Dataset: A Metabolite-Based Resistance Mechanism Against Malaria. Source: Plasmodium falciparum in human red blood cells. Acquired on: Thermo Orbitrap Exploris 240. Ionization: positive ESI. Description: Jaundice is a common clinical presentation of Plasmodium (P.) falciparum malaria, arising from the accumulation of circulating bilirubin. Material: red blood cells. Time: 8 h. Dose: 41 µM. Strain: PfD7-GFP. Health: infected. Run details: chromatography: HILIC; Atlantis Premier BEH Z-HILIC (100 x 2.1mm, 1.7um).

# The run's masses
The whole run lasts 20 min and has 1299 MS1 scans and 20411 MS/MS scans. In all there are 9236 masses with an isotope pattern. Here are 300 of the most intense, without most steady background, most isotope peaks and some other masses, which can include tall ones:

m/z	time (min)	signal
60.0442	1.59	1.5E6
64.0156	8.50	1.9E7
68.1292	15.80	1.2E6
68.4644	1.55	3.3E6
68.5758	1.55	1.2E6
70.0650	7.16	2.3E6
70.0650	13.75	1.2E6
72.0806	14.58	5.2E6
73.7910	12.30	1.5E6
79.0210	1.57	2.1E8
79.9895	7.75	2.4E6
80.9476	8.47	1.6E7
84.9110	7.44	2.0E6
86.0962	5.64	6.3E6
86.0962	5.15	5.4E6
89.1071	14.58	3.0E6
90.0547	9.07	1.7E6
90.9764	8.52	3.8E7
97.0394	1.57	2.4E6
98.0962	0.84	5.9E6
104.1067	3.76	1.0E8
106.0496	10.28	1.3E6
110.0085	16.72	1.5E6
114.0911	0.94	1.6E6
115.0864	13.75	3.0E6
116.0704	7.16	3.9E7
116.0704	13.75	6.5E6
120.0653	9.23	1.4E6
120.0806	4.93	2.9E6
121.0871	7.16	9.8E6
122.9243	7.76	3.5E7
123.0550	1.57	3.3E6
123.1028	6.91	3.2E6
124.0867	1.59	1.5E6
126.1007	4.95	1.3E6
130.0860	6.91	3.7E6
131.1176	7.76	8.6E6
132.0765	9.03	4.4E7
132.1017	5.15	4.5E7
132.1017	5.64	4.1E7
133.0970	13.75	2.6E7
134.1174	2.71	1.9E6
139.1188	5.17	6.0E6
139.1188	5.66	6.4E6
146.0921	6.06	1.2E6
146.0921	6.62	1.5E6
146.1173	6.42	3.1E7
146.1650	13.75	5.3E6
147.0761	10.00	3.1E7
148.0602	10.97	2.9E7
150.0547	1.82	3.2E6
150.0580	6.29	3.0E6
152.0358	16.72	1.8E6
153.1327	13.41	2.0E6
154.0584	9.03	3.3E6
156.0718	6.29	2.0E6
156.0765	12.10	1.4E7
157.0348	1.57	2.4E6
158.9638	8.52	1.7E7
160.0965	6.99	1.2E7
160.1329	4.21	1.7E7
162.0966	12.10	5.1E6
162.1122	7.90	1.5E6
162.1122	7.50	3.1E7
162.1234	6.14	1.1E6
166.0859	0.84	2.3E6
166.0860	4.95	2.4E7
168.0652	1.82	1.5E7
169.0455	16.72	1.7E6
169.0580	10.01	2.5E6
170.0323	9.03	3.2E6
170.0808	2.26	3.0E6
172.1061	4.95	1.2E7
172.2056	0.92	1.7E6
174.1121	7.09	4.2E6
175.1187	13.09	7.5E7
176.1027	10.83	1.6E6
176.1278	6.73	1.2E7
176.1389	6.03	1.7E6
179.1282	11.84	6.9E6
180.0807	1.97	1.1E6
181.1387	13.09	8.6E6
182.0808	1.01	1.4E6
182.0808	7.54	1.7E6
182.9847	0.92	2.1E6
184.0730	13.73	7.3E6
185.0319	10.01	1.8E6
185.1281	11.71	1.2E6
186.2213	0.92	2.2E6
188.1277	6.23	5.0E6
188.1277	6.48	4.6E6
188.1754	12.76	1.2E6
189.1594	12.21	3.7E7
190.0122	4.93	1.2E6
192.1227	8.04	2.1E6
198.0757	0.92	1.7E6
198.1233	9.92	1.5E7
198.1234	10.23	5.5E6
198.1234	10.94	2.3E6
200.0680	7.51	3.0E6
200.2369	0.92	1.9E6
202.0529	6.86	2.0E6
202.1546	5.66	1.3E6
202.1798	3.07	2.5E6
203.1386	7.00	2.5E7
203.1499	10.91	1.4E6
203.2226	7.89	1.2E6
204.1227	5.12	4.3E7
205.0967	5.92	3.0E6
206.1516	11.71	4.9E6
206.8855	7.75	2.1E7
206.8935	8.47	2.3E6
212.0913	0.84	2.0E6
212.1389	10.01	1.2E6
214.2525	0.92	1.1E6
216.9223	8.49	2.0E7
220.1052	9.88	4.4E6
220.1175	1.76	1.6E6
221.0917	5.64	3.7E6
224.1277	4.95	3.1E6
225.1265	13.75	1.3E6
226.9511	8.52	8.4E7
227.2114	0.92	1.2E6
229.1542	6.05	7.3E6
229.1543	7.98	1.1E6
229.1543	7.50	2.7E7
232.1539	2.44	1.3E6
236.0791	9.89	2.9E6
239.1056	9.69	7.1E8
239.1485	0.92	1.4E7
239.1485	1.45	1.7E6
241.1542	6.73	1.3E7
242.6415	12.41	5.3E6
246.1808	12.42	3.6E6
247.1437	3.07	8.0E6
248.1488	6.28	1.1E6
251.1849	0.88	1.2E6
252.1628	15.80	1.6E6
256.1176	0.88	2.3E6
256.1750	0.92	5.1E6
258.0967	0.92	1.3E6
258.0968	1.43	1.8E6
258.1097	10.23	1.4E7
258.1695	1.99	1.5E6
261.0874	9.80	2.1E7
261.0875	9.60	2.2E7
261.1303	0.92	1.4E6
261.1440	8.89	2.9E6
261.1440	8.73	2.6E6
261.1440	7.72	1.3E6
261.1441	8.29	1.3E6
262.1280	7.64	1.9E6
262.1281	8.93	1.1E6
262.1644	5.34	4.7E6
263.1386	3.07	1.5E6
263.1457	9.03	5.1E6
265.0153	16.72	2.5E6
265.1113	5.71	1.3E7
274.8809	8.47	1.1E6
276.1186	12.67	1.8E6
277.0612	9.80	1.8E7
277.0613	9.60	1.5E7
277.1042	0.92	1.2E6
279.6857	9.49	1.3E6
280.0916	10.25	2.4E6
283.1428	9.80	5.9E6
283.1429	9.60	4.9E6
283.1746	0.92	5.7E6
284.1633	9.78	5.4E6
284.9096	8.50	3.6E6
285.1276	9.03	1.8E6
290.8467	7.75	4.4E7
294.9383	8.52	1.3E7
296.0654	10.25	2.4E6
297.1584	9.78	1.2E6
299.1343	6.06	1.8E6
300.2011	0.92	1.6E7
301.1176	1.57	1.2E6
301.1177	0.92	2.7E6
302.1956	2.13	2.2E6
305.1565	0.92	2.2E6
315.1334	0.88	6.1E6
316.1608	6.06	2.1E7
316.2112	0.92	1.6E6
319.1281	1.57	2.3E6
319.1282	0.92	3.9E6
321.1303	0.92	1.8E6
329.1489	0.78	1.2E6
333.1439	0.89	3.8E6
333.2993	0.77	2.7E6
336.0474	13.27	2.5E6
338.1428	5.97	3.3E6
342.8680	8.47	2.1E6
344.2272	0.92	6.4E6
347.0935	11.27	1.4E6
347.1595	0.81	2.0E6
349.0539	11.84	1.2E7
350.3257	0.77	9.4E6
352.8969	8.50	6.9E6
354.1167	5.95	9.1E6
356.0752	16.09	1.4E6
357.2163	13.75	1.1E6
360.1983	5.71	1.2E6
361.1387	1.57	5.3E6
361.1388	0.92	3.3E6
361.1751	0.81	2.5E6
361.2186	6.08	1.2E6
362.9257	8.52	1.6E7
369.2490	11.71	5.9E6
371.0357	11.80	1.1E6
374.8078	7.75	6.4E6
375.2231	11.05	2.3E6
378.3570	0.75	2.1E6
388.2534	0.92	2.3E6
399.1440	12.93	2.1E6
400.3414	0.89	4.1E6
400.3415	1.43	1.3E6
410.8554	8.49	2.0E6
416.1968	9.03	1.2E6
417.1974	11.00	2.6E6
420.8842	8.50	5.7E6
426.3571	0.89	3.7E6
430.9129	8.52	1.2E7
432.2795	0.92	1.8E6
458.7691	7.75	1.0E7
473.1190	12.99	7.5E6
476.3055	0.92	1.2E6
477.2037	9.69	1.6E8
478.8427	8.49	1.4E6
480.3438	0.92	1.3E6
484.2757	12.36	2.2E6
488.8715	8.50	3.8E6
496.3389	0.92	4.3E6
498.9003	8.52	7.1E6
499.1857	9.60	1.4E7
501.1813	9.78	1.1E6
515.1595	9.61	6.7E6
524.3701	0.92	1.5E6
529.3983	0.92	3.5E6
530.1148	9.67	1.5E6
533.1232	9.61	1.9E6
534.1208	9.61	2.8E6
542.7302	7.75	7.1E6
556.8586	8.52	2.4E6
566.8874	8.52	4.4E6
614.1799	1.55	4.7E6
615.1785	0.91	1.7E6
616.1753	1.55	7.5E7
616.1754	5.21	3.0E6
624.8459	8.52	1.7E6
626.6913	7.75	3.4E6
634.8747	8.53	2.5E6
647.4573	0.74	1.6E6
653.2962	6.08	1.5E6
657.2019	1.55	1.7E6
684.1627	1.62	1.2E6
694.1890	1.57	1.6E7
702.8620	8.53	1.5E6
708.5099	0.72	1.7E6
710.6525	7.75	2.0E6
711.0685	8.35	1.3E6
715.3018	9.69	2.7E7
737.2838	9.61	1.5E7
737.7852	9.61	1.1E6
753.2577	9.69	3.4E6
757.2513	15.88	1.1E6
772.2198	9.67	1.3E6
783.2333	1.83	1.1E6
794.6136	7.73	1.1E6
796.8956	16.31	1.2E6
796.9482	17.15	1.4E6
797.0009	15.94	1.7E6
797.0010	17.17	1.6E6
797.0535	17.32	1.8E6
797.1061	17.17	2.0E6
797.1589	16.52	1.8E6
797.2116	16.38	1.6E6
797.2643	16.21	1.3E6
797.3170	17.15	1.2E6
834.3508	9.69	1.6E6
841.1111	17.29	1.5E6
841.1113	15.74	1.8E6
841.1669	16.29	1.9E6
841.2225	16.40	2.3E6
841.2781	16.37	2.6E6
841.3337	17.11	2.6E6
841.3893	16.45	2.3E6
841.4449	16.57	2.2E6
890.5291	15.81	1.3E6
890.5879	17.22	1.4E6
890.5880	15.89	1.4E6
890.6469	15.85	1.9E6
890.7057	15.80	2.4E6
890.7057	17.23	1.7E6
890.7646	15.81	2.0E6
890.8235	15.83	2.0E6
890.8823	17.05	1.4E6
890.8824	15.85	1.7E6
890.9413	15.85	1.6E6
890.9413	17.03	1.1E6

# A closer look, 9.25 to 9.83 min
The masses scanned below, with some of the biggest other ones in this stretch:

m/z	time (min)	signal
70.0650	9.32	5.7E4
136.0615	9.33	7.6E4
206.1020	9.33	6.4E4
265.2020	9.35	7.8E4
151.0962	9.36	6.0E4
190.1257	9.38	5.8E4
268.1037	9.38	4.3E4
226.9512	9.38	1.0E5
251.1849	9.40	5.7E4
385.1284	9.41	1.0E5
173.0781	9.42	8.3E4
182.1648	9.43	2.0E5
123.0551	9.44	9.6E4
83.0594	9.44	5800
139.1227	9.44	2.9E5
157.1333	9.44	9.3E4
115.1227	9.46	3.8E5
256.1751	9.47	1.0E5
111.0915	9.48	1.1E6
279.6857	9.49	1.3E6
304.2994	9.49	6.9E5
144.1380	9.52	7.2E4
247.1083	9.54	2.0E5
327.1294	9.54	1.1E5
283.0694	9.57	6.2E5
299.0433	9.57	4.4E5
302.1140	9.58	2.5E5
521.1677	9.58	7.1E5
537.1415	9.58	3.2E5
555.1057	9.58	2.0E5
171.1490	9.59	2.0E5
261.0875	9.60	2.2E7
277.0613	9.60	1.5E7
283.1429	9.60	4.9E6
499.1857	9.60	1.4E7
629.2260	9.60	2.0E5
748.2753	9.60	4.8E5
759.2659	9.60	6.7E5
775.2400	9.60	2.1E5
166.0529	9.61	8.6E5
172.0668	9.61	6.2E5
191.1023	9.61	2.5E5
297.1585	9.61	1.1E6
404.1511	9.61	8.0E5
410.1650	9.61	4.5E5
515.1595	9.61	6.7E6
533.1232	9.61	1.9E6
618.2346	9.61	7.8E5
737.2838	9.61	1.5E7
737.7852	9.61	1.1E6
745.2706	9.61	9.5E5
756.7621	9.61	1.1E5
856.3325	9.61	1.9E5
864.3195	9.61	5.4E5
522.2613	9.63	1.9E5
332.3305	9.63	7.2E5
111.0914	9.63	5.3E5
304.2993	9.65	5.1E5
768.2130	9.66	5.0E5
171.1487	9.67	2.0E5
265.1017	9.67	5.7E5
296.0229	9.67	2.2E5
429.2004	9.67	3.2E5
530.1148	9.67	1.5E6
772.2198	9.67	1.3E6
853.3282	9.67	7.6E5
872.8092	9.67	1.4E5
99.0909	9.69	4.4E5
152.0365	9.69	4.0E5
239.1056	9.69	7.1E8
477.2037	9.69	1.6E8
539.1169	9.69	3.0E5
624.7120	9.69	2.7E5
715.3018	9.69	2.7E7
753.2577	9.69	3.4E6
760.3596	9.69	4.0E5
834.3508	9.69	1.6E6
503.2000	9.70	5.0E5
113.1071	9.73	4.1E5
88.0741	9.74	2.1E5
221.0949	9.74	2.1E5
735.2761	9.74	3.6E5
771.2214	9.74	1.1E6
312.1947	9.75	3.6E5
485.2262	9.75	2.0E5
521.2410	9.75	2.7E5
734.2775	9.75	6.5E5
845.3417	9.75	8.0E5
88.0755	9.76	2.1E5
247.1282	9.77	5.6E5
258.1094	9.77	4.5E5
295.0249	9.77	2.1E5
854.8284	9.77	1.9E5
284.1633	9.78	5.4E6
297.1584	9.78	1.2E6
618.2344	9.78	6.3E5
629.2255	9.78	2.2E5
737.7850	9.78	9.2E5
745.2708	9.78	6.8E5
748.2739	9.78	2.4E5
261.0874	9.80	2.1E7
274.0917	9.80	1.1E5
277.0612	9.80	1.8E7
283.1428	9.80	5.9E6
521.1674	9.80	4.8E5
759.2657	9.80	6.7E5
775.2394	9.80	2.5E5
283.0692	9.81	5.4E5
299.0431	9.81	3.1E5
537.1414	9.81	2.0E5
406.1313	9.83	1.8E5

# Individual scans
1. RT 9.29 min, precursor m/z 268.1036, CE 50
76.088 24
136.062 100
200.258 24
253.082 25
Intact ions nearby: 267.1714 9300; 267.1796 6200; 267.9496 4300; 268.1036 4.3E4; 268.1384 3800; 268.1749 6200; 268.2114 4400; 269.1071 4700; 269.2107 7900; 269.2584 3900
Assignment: Composition C10H14N5O4+; not identified further.
Candidates for C10H13N5O4 [M+H]+, with the chance of each: 2-(hydroxymethyl)-5-(2-imino-1H-purin-9-yl)oxolane-3,4-diol, N=c1nc2c(c[nH]1)ncn2C1OC(CO)C(O)C1O: 15%; Adenosine, Nc1ncnc2c1ncn2C1OC(CO)C(O)C1O: 6%; 2-(6-aminopurin-9-yl)oxane-3,4,5-triol, Nc1ncnc2c1ncn2C1OCC(O)C(O)C1O: 4%; other: 75%
Fragment ions: 136.062: C5H6N5+

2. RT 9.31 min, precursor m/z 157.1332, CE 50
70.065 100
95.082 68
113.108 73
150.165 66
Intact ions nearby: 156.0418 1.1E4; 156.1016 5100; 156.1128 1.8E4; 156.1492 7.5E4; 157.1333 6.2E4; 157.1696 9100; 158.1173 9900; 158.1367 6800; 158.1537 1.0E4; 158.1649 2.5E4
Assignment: C8H17N2O+; most likely C8H16N2O as [M+H]+. No structure assigned.
Fragment ions: 113.108: C6H13N2+; 70.065: C4H8N+

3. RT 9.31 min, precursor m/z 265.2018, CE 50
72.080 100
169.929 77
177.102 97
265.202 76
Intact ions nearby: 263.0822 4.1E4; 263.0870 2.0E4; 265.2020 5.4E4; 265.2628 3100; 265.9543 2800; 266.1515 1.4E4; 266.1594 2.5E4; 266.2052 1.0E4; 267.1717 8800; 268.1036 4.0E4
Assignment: Tentative composition C14H25N4O+.
Candidates for C14H24N4O [M+H]+, with the chance of each: NCCCCNCCCNC(=O)c1ccccc1N (in silico): 10%; other: 90%
Fragment ions: 265.202: precursor; 177.102: C10H13N2O+; 72.080: C4H10N+

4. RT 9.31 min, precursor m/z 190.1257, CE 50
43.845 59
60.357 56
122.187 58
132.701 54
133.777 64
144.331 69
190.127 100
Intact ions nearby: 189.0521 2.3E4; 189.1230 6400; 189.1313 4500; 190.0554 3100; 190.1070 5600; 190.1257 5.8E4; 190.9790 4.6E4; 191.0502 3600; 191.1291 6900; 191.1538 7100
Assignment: Composition C9H20NOS+; not identified further. This scan alone may not settle the call. Some main peaks are unassigned, so the spectrum may be mixed.

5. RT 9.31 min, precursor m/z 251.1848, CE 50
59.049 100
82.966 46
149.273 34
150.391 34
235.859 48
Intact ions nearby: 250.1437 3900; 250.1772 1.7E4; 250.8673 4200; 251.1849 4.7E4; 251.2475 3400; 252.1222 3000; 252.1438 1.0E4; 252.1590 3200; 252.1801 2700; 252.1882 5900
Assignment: Composition C12H27O5+; not identified further. Some main peaks are unassigned, so the spectrum may be mixed.

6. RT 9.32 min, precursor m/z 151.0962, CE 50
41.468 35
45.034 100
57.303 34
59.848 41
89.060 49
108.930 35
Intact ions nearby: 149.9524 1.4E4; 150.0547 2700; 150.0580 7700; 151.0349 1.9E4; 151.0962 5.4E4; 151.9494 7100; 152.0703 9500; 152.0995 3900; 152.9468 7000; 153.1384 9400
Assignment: C6H15O4+; most likely C6H14O4 as [M+H]+. No structure assigned.
Candidates for C6H14O4 [M+H]+, with the chance of each: Triethylene glycol, OCCOCCOCCO: 41%; other: 59%
Fragment ions: 89.060: C4H9O2+; 45.034: C2H5O+

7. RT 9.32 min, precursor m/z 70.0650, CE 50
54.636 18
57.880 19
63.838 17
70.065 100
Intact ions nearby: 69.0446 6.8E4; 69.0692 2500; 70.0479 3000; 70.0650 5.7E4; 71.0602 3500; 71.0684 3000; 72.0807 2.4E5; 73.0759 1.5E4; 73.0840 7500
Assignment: Composition C4H8N+; not identified further. May be an in-source fragment.

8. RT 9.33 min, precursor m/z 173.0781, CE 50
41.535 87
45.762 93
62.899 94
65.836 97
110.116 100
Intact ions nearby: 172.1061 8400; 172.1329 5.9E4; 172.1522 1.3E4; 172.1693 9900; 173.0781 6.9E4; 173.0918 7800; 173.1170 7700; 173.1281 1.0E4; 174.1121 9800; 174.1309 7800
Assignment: Tentative composition C6H14NaO4+. This ion alone may not settle the call. Some main peaks are unassigned, so the spectrum may be mixed.

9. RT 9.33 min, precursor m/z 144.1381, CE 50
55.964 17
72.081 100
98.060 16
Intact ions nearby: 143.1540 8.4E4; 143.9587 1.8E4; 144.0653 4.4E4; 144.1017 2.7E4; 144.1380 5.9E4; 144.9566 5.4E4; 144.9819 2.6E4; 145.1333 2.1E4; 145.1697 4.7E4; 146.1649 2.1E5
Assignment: C8H18NO+; most likely C8H17NO as [M+H]+. No structure assigned. The spectrum may be mixed.
Fragment ions: 72.081: C4H10N+

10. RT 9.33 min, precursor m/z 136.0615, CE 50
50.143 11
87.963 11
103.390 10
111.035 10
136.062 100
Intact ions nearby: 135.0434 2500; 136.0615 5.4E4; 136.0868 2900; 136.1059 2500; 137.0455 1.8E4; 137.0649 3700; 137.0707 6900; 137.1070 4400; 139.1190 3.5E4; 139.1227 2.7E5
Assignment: Composition C5H6N5+; not identified further. This scan alone may not settle the call.

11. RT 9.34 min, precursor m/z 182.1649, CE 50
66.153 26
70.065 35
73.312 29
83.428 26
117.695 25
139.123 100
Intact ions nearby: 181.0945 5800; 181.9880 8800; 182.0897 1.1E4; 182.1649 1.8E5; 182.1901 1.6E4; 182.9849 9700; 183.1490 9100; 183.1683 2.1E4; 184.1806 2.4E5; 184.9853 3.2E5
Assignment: C10H20N3+; most likely C10H19N3 as [M+H]+. No structure assigned. This scan alone may not settle the call.
Fragment ions: 139.123: C8H15N2+; 70.065: C4H8N+

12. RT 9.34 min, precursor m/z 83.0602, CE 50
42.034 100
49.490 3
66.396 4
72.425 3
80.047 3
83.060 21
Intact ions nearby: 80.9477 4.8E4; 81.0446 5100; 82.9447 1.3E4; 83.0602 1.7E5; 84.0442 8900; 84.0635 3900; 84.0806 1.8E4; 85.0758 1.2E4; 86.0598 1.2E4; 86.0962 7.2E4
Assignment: Composition C4H7N2+; not identified further. This scan alone may not settle the call.
Fragment ions: 83.060: precursor; 42.034: C2H4N+

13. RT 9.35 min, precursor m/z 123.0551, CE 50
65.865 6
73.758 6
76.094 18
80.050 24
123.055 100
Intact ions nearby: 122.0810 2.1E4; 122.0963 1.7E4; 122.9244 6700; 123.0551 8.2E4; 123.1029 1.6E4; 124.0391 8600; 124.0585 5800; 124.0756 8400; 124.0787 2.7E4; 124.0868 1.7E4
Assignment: Composition C6H7N2O+; not identified further. This scan alone may not settle the call.

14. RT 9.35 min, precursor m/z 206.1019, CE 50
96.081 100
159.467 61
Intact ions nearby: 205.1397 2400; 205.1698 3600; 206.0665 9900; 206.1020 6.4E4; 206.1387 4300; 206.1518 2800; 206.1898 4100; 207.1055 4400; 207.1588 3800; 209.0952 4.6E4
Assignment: C8H16NO5+; most likely C8H15NO5 as [M+H]+. No structure assigned. This scan alone may not settle the call.
Candidates for C8H15NO5 [M+H]+, with the chance of each: 2-(Acetylamino)-2,6-Dideoxy-Alpha-Galactopyranose, CC(=O)NC1C(O)OC(C)C(O)C1O: 13%; other: 87%
Fragment ions: 96.081: C6H10N+

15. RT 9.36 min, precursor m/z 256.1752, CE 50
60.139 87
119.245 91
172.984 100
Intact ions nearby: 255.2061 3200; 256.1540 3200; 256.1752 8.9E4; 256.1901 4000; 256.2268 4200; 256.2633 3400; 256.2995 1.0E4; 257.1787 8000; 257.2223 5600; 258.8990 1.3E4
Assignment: Composition C10H26NO6+; not identified further. This ion alone may not settle the call. Some main peaks are unassigned, so the spectrum may be mixed.

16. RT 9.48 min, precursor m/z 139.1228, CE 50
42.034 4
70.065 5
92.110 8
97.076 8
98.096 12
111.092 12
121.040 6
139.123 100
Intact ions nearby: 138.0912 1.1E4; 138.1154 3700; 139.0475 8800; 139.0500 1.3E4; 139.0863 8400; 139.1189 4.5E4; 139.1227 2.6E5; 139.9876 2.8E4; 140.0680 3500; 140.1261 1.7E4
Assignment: Composition C8H15N2+; not identified further.
Fragment ions: 139.123: precursor; 111.092: C6H11N2+; 98.096: C6H12N+; 97.076: C5H9N2+; 70.065: C4H8N+; 42.034: C2H4N+

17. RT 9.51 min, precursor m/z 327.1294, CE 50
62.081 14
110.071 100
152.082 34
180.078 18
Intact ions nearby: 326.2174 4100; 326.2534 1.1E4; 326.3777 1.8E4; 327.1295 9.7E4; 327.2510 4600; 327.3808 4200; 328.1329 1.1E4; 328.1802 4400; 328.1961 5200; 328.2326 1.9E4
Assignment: C13H19N4O6+; most likely C13H18N4O6 as [M+H]+. No structure assigned. Likely class: Carboxylic acids and derivatives.
Candidates for C13H18N4O6 [M+H]+, with the chance of each: CC(=O)NC(Cc1cnc[nH]1)C(=O)NC(CCC(=O)O)C(=O)O (in silico): 14%; other: 86%
Fragment ions: 180.078: C10H12O3+•; 152.082: C7H10N3O+; 110.071: C5H8N3+

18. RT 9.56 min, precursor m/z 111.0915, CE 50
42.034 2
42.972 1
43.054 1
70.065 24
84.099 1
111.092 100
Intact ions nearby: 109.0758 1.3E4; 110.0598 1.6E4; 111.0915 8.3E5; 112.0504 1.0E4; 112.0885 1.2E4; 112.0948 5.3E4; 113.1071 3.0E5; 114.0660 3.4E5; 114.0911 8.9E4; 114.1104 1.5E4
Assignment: Composition C6H11N2+; not identified further.
Fragment ions: 111.092: precursor; 70.065: C4H8N+; 42.034: C2H4N+

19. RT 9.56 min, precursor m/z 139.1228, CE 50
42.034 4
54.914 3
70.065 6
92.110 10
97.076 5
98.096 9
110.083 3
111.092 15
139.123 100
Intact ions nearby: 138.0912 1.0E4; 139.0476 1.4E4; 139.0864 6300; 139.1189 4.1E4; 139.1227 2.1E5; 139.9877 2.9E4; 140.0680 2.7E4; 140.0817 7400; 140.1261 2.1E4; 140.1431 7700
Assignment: Composition C8H15N2+; not identified further.
Fragment ions: 139.123: precursor; 111.092: C6H11N2+; 98.096: C6H12N+; 97.076: C5H9N2+; 70.065: C4H8N+; 42.034: C2H4N+

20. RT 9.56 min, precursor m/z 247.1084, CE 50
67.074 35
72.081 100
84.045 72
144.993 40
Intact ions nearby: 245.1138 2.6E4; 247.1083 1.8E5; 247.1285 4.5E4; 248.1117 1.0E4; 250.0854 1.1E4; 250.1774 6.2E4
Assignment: Composition C8H20N2NaO3S+; not identified further. Likely class: Organic sulfonic acids and derivatives. This ion alone may not settle the call.
Fragment ions: 144.993: C3H6NaO3S+; 84.045: C4H6NO+; 72.081: C4H10N+

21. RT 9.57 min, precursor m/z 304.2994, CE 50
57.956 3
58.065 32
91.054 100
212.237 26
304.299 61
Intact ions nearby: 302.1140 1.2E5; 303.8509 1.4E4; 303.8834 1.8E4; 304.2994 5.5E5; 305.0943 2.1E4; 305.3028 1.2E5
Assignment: Benzododecinium, CCCCCCCCCCCC[N+](C)(C)Cc1ccccc1 or a close isomer (C21H38N, [M]+). Likely class: Benzene and substituted derivatives.
Fragment ions: 304.299: precursor; 212.237: C14H30N+; 91.054: C7H7+; 58.065: C3H8N+

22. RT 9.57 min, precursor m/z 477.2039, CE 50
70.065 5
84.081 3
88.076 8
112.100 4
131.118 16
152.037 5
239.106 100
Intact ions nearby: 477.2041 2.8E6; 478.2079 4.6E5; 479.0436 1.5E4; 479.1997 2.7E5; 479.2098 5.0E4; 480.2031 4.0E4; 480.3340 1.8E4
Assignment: Composition C16H37N4O8S2+; not identified further. Likely class: Diazinanes.
Fragment ions: 152.037: C4H10NO3S+; 131.118: C6H15N2O+; 88.076: C4H10NO+; 70.065: C4H8N+

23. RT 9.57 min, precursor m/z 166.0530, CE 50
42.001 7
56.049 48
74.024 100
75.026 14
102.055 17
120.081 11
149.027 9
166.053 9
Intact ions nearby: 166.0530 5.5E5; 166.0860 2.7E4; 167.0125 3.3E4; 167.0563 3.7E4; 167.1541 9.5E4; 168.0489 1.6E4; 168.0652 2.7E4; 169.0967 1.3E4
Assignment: Neutral formula C5H11NO3S ([M+H]+); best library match Methionine sulfoxide, SMILES CS(=O)CCC(N)C(=O)O. (Organic acids and derivatives > Carboxylic acids and derivatives).
Fragment ions: 166.053: precursor; 149.027: C5H9O3S+; 102.055: C4H8NO2+ from *CCC(N)C(=O)O; 74.024: C2H4NO2+; 56.049: C3H6N+

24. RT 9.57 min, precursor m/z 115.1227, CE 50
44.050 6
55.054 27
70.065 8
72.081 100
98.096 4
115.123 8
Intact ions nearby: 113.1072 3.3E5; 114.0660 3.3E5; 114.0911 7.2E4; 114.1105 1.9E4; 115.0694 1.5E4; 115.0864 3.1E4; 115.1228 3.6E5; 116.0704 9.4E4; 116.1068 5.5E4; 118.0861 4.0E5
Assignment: C6H15N2+; most likely C6H14N2 as [M+H]+. No structure assigned.
Candidates for C6H14N2 [M+H]+, with the chance of each: 2,4,5-trimethylimidazolidine, CC1NC(C)C(C)N1: 5%; 2-methyl-1,3-diazepane, CC1NCCCCN1: 4%; N'-ethenylbutane-1,4-diamine, C=CNCCCCN: 4%; 2-(aziridin-1-yl)-2-methylpropan-1-amine, CC(C)(CN)N1CC1: 3%; other: 84%
Fragment ions: 115.123: precursor; 72.081: C4H10N+; 70.065: C4H8N+; 55.054: C4H7+; 44.050: C2H6N+

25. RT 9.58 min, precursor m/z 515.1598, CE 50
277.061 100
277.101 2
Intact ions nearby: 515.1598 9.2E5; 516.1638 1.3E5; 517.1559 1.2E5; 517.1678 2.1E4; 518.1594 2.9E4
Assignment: Composition C16H36KN4O8S2+; not identified further. This ion alone may not settle the call.

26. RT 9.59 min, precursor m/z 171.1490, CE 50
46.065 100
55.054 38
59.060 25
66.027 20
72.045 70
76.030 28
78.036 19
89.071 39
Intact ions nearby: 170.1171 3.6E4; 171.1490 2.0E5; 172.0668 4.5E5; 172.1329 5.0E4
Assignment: C9H19N2O+; most likely C9H18N2O as [M+H]+. No structure assigned. Likely class: Organic carbonic acids and derivatives.
Candidates for C9H18N2O [M+H]+, with the chance of each: 3-Cyclohexyl-1,1-dimethylurea, CN(C)C(=O)NC1CCCCC1: 30%; other: 70%
Fragment ions: 89.071: C3H9N2O+; 76.030: C6H4+•; 72.045: C3H6NO+; 59.060: C2H7N2+; 55.054: C4H7+; 46.065: C2H8N+

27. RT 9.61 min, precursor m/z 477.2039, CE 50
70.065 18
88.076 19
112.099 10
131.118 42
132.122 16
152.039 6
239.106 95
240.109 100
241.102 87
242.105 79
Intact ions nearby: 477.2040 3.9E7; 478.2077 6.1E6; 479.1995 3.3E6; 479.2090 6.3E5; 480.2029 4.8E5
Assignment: Composition C16H37N4O8S2+; not identified further. Likely class: Diazinanes.
Fragment ions: 242.105: C8H20NO5S+; 241.102: C7H17N2O7+; 240.109: C9H22NO2S2+; 131.118: C6H15N2O+; 88.076: C4H10NO+; 70.065: C4H8N+

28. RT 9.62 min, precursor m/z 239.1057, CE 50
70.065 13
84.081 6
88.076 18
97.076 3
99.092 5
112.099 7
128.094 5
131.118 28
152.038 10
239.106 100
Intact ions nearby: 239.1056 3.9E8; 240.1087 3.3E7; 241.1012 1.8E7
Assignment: Neutral formula C8H18N2O4S ([M+H]+); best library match 4-(2-Hydroxyethyl)-1-piperazineethanesulfonic acid, SMILES O=S(=O)([O-])CCN1CC[NH+](CCO)CC1. (Organoheterocyclic compounds / Diazinanes).
Fragment ions: 239.106: precursor; 152.038: C4H10NO3S+; 131.118: C6H15N2O+; 99.092: C5H11N2+; 97.076: C5H9N2+; 88.076: C4H10NO+; 84.081: C5H10N+; 70.065: C4H8N+

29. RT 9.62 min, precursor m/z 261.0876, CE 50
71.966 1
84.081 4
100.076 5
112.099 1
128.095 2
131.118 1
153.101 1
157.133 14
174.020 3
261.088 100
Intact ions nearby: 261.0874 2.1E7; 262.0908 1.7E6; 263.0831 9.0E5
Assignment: 4-(2-Hydroxyethyl)-1-piperazineethanesulfonic acid, O=S(=O)(O)CCN1CCN(CCO)CC1; C8H18N2O4S, [M+Na]+. No standard was run. Likely class: Diazinanes.
Candidates for C8H18N2O4S [M+Na]+, with the chance of each: 4-(2-Hydroxyethyl)-1-piperazineethanesulfonic acid, O=S(=O)(O)CCN1CCN(CCO)CC1: 97%; other: 3%
Fragment ions: 261.088: precursor; 174.020: C4H9NNaO3S+; 157.133: C8H17N2O+ from *CCN1CCN(CCO)CC1; 131.118: C6H15N2O+ from *N1CCN(CCO)CC1; 100.076: C5H10NO+; 84.081: C5H10N+

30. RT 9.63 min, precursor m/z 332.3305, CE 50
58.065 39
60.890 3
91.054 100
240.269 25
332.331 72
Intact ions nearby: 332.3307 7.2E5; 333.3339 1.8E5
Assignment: Benzyl-dimethyl-tetradecylammonium, CCCCCCCCCCCCCC[N+](C)(C)Cc1ccccc1 or a close isomer (C23H42N, [M]+). Likely class: Benzene and substituted derivatives.
Fragment ions: 332.331: precursor; 240.269: C16H34N+; 91.054: C7H7+; 58.065: C3H8N+

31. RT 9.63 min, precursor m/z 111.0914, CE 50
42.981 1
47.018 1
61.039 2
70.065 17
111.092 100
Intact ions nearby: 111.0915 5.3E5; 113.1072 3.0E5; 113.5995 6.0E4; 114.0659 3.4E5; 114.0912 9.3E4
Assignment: Composition C6H11N2+; not identified further.
Fragment ions: 111.092: precursor; 70.065: C4H8N+

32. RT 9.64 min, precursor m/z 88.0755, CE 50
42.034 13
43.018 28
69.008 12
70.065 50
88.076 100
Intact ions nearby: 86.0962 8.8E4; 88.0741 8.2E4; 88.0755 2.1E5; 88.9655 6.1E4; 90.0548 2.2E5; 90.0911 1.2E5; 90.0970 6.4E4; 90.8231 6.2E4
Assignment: Composition C4H10NO+; not identified further. May be an in-source fragment.
Fragment ions: 88.076: precursor; 70.065: C4H8N+; 43.018: C2H3O+; 42.034: C2H4N+

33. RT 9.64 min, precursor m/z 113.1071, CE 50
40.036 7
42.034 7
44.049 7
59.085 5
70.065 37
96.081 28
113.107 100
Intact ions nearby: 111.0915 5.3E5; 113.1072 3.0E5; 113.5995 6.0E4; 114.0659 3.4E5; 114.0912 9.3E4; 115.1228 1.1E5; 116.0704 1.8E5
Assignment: Composition C6H13N2+; not identified further.
Candidates for C6H12N2 [M+H]+, with the chance of each: 2,4,5-trimethyl-2,3-dihydro-1H-imidazole, CC1=C(C)NC(C)N1: 5%; 5,6-dimethyl-1,2,3,6-tetrahydropyrazine, CC1=NCCNC1C: 5%; 1,2,3,6,7,8-hexahydro-1,4-diazocine, C1=NCCNCCC1: 5%; 1-[(2R)-pyrrolidin-2-yl]ethanimine, CC(=N)C1CCCN1: 3%; other: 82%
Fragment ions: 113.107: precursor; 96.081: C6H10N+; 70.065: C4H8N+; 59.085: C4H11+; 44.049: C2H6N+; 42.034: C2H4N+

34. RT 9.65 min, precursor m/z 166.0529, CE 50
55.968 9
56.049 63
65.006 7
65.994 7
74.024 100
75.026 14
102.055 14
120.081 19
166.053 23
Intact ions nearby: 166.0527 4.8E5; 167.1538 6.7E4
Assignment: C5H11NO3S, seen as [M+H]+. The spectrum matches Methionine sulfoxide, CS(=O)CCC(N)C(=O)O (MSI level 2). Compound class: Organic acids and derivatives > Carboxylic acids and derivatives.
Fragment ions: 166.053: precursor; 102.055: C4H8NO2+ from *CCC(N)C(=O)O; 74.024: C2H4NO2+; 56.049: C3H6N+

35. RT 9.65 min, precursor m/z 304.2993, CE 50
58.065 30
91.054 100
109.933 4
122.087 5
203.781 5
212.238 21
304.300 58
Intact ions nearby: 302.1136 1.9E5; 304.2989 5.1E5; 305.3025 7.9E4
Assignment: Benzododecinium, CCCCCCCCCCCC[N+](C)(C)Cc1ccccc1 or a close isomer (C21H38N, [M]+). Likely class: Benzene and substituted derivatives.
Fragment ions: 304.300: precursor; 212.238: C14H30N+; 91.054: C7H7+; 58.065: C3H8N+

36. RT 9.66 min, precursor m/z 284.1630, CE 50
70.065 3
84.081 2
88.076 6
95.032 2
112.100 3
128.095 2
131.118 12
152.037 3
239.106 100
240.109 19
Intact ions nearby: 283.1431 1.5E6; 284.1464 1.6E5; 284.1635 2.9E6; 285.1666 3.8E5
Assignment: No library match. Formula candidates: C10H26N3O4S+ 0.18. Precursor loses C2H7N to 239.106. Fragments with one fitting formula: 131.118 C6H15N2O+.

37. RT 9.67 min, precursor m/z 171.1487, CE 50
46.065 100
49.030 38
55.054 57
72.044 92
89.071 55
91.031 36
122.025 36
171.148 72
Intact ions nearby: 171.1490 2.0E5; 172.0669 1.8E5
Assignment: C9H19N2O+; most likely C9H18N2O as [M+H]+. No structure assigned. Likely class: Organic carbonic acids and derivatives.
Candidates for C9H18N2O [M+H]+, with the chance of each: 3-Cyclohexyl-1,1-dimethylurea, CN(C)C(=O)NC1CCCCC1: 30%; other: 70%
Fragment ions: 171.148: precursor; 89.071: C3H9N2O+; 72.044: C3H6NO+; 55.054: C4H7+; 46.065: C2H8N+

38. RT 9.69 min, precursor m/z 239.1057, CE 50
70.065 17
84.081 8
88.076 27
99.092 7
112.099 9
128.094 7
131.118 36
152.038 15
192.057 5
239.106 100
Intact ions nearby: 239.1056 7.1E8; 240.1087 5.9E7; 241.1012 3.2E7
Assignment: [M+H]+, C8H18N2O4S, O=S(=O)([O-])CCN1CC[NH+](CCO)CC1, 4-(2-Hydroxyethyl)-1-piperazineethanesulfonic acid [level 2]. (Organoheterocyclic compounds / Diazinanes).
Fragment ions: 239.106: precursor; 152.038: C4H10NO3S+; 131.118: C6H15N2O+; 99.092: C5H11N2+; 88.076: C4H10NO+; 84.081: C5H10N+; 70.065: C4H8N+

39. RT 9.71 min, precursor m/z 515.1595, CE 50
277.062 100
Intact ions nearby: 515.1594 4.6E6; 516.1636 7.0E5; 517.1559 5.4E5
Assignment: Comes out with scan 29, and the two masses fit one molecule, C8H18N2O4S, as [M+Na]+ there and [2M+K]+ here. That would make the ion C16H36KN4O8S2+.

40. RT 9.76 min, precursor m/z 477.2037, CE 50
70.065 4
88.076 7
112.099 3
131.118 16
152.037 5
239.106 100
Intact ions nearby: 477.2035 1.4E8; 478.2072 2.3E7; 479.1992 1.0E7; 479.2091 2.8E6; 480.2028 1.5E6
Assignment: Comes out with scan 28, and the two masses fit one molecule, C8H18N2O4S, as [M+H]+ there and [2M+H]+ here. So this ion is probably C16H37N4O8S2+.
Fragment ions: 152.037: C4H10NO3S+; 131.118: C6H15N2O+; 88.076: C4H10NO+; 70.065: C4H8N+

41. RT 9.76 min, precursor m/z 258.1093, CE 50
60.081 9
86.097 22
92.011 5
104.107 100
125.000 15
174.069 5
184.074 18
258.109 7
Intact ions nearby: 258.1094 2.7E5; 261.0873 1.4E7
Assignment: Level 2: Glycero-3-phosphocholine | C8H21NO6P | [M]+ | C(O)(CO)COP(=O)(O)OCC[N+](C)(C)C. Class: Lipids and lipid-like molecules > Glycerophospholipids.
Fragment ions: 258.109: precursor; 125.000: C2H6O4P+; 104.107: C5H14NO+; 86.097: C5H12N+; 60.081: C3H10N+

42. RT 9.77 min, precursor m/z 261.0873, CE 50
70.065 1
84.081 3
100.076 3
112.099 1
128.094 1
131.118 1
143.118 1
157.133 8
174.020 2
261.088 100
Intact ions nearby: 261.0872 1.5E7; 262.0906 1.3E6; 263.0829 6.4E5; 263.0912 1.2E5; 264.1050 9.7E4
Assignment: 4-(2-Hydroxyethyl)-1-piperazineethanesulfonic acid, O=S(=O)(O)CCN1CCN(CCO)CC1; C8H18N2O4S, [M+Na]+. No standard was run. Likely class: Diazinanes.
Candidates for C8H18N2O4S [M+Na]+, with the chance of each: 4-(2-Hydroxyethyl)-1-piperazineethanesulfonic acid, O=S(=O)(O)CCN1CCN(CCO)CC1: 98%; other: 2%
Fragment ions: 261.088: precursor; 174.020: C4H9NNaO3S+; 157.133: C8H17N2O+ from *CCN1CCN(CCO)CC1; 143.118: C7H15N2O+ from *CN1CCN(CCO)CC1; 131.118: C6H15N2O+ from *N1CCN(CCO)CC1; 100.076: C5H10NO+; 84.081: C5H10N+; 70.065: C4H8N+

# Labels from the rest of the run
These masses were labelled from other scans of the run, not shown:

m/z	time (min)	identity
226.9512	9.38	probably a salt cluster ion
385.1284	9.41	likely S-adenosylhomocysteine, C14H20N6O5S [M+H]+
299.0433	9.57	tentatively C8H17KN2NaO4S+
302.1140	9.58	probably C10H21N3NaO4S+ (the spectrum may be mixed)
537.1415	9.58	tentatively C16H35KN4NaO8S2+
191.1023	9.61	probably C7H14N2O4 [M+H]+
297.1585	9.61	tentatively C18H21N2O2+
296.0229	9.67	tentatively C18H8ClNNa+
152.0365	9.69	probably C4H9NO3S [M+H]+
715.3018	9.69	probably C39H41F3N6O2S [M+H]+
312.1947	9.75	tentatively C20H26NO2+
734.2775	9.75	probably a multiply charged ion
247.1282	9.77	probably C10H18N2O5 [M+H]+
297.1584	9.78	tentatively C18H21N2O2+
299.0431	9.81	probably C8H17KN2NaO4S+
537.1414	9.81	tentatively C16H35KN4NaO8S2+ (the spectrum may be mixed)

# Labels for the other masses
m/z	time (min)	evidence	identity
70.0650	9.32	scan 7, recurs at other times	probably C4H8N+ (perhaps background, or a peak's tail)
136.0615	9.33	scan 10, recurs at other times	probably C5H6N5+ (perhaps background, or a peak's tail)
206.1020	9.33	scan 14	probably C8H15NO5 [M+H]+
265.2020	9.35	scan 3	tentatively C14H25N4O+
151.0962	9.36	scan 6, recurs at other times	probably C6H14O4 [M+H]+ (perhaps background, or a peak's tail)
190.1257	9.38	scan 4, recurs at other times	probably C9H20NOS+ (the spectrum may be mixed) (perhaps background, or a peak's tail)
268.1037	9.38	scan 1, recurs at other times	C10H14N5O4+ (perhaps background, or a peak's tail)
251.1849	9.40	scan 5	probably C12H27O5+ (the spectrum may be mixed)
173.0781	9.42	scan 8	tentatively C6H14NaO4+ (the spectrum may be mixed)
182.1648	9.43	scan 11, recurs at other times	probably C10H19N3 [M+H]+ (perhaps background, or a peak's tail)
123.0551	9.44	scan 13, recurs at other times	probably C6H7N2O+ (perhaps background, or a peak's tail)
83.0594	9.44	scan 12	probably C4H7N2+
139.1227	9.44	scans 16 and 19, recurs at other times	C8H15N2+ (perhaps background, or a peak's tail)
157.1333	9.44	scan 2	probably C8H16N2O [M+H]+
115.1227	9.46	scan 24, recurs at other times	probably C6H14N2 [M+H]+ (perhaps background, or a peak's tail)
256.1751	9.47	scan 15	probably C10H26NO6+ (the spectrum may be mixed)
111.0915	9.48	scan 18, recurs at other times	C6H11N2+ (perhaps background, or a peak's tail)
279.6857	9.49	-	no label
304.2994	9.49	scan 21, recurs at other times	Benzododecinium or an isomer, C21H38N [M]+, usually a lab contaminant (perhaps background, or a peak's tail)
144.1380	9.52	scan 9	probably C8H17NO [M+H]+ (the spectrum may be mixed)
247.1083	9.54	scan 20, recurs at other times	probably C8H20N2NaO3S+ (perhaps background, or a peak's tail)
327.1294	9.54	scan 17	probably C13H18N4O6 [M+H]+
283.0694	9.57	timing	probably [M+2Na-H]+ of the molecule that gives 261.0875 (C8H18N2O4S), usually a lab contaminant
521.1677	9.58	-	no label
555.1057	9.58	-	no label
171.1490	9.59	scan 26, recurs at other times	probably C9H18N2O [M+H]+ (perhaps background, or a peak's tail)
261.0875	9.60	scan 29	4-(2-Hydroxyethyl)-1-piperazineethanesulfonic acid, C8H18N2O4S [M+Na]+, usually a lab contaminant
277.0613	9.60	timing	probably [M+K]+ of the molecule that gives 261.0875 (C8H18N2O4S), usually a lab contaminant
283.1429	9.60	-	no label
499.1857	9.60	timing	probably [2M+Na]+ of the molecule that gives 261.0875 (C8H18N2O4S), usually a lab contaminant
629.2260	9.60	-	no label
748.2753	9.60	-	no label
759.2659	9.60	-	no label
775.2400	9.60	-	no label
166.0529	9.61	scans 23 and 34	putatively Methionine sulfoxide, C5H11NO3S [M+H]+
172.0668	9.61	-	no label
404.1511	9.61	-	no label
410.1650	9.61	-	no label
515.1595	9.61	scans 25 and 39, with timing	probably [2M+K]+ of the molecule that gives 261.0875 (C8H18N2O4S), usually a lab contaminant
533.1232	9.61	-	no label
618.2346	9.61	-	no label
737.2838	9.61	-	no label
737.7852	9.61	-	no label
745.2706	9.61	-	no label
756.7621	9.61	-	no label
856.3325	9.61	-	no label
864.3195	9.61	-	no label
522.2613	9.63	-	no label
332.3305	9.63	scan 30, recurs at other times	Benzyl-dimethyl-tetradecylammonium or an isomer, C23H42N [M]+, usually a lab contaminant (perhaps background, or a peak's tail)
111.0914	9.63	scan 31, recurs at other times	C6H11N2+ (perhaps background, or a peak's tail)
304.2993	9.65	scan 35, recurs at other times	Benzododecinium or an isomer, C21H38N [M]+, usually a lab contaminant (perhaps background, or a peak's tail)
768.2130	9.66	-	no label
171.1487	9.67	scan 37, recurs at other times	probably C9H18N2O [M+H]+ (perhaps background, or a peak's tail)
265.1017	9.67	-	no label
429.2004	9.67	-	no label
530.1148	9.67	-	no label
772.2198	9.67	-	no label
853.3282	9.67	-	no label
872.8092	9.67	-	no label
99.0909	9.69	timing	probably an in-source fragment of the molecule that gives 239.1056 (C8H18N2O4S), usually a lab contaminant
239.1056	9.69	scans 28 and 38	putatively 4-(2-Hydroxyethyl)-1-piperazineethanesulfonic acid, C8H18N2O4S [M+H]+, usually a lab contaminant
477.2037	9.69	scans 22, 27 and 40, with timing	probably [2M+H]+ of the molecule that gives 239.1056 (C8H18N2O4S), usually a lab contaminant
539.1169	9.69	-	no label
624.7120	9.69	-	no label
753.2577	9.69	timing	probably [M+K]+ of the molecule that gives 715.3018 (C39H41F3N6O2S)
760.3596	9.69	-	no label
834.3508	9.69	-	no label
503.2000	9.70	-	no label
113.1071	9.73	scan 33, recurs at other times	C6H13N2+ (perhaps background, or a peak's tail)
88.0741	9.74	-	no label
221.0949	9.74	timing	probably [M+H-H2O]+ of the molecule that gives 239.1056 (C8H18N2O4S), usually a lab contaminant
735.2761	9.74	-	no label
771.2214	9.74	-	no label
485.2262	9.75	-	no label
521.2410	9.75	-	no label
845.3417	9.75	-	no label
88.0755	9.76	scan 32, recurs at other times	C4H10NO+ (perhaps background, or a peak's tail)
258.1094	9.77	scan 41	putatively Glycero-3-phosphocholine, C8H21NO6P [M]+
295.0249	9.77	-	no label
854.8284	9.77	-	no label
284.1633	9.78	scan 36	no label
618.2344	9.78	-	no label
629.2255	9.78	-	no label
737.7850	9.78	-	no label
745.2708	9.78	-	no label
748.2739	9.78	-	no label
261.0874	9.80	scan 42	4-(2-Hydroxyethyl)-1-piperazineethanesulfonic acid, C8H18N2O4S [M+Na]+, usually a lab contaminant
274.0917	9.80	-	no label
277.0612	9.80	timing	probably [M+K]+ of the molecule that gives 261.0874 (C8H18N2O4S), usually a lab contaminant
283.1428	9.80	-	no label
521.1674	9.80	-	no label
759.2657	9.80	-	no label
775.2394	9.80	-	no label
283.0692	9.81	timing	probably [M+2Na-H]+ of the molecule that gives 261.0874 (C8H18N2O4S), usually a lab contaminant
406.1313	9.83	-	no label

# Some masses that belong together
- At 9.60 min, 5 masses probably come from one molecule, 4-(2-Hydroxyethyl)-1-piperazineethanesulfonic acid (C8H18N2O4S), usually a lab contaminant: 261.0875 [M+Na]+, 277.0613 [M+K]+, 283.0694 [M+2Na-H]+, 499.1857 [2M+Na]+ and 515.1595 [2M+K]+.
- At 9.69 min, 4 masses probably come from one molecule, putatively 4-(2-Hydroxyethyl)-1-piperazineethanesulfonic acid (C8H18N2O4S), usually a lab contaminant: 239.1056 [M+H]+, 221.0949 [M+H-H2O]+, 477.2037 [2M+H]+ and 99.0909 fragment.
- At 9.69 min, 2 masses probably come from one molecule, C39H41F3N6O2S: 715.3018 [M+H]+ and 753.2577 [M+K]+.
- At 9.80 min, 3 masses probably come from one molecule, 4-(2-Hydroxyethyl)-1-piperazineethanesulfonic acid (C8H18N2O4S), usually a lab contaminant: 261.0874 [M+Na]+, 277.0612 [M+K]+ and 283.0692 [M+2Na-H]+.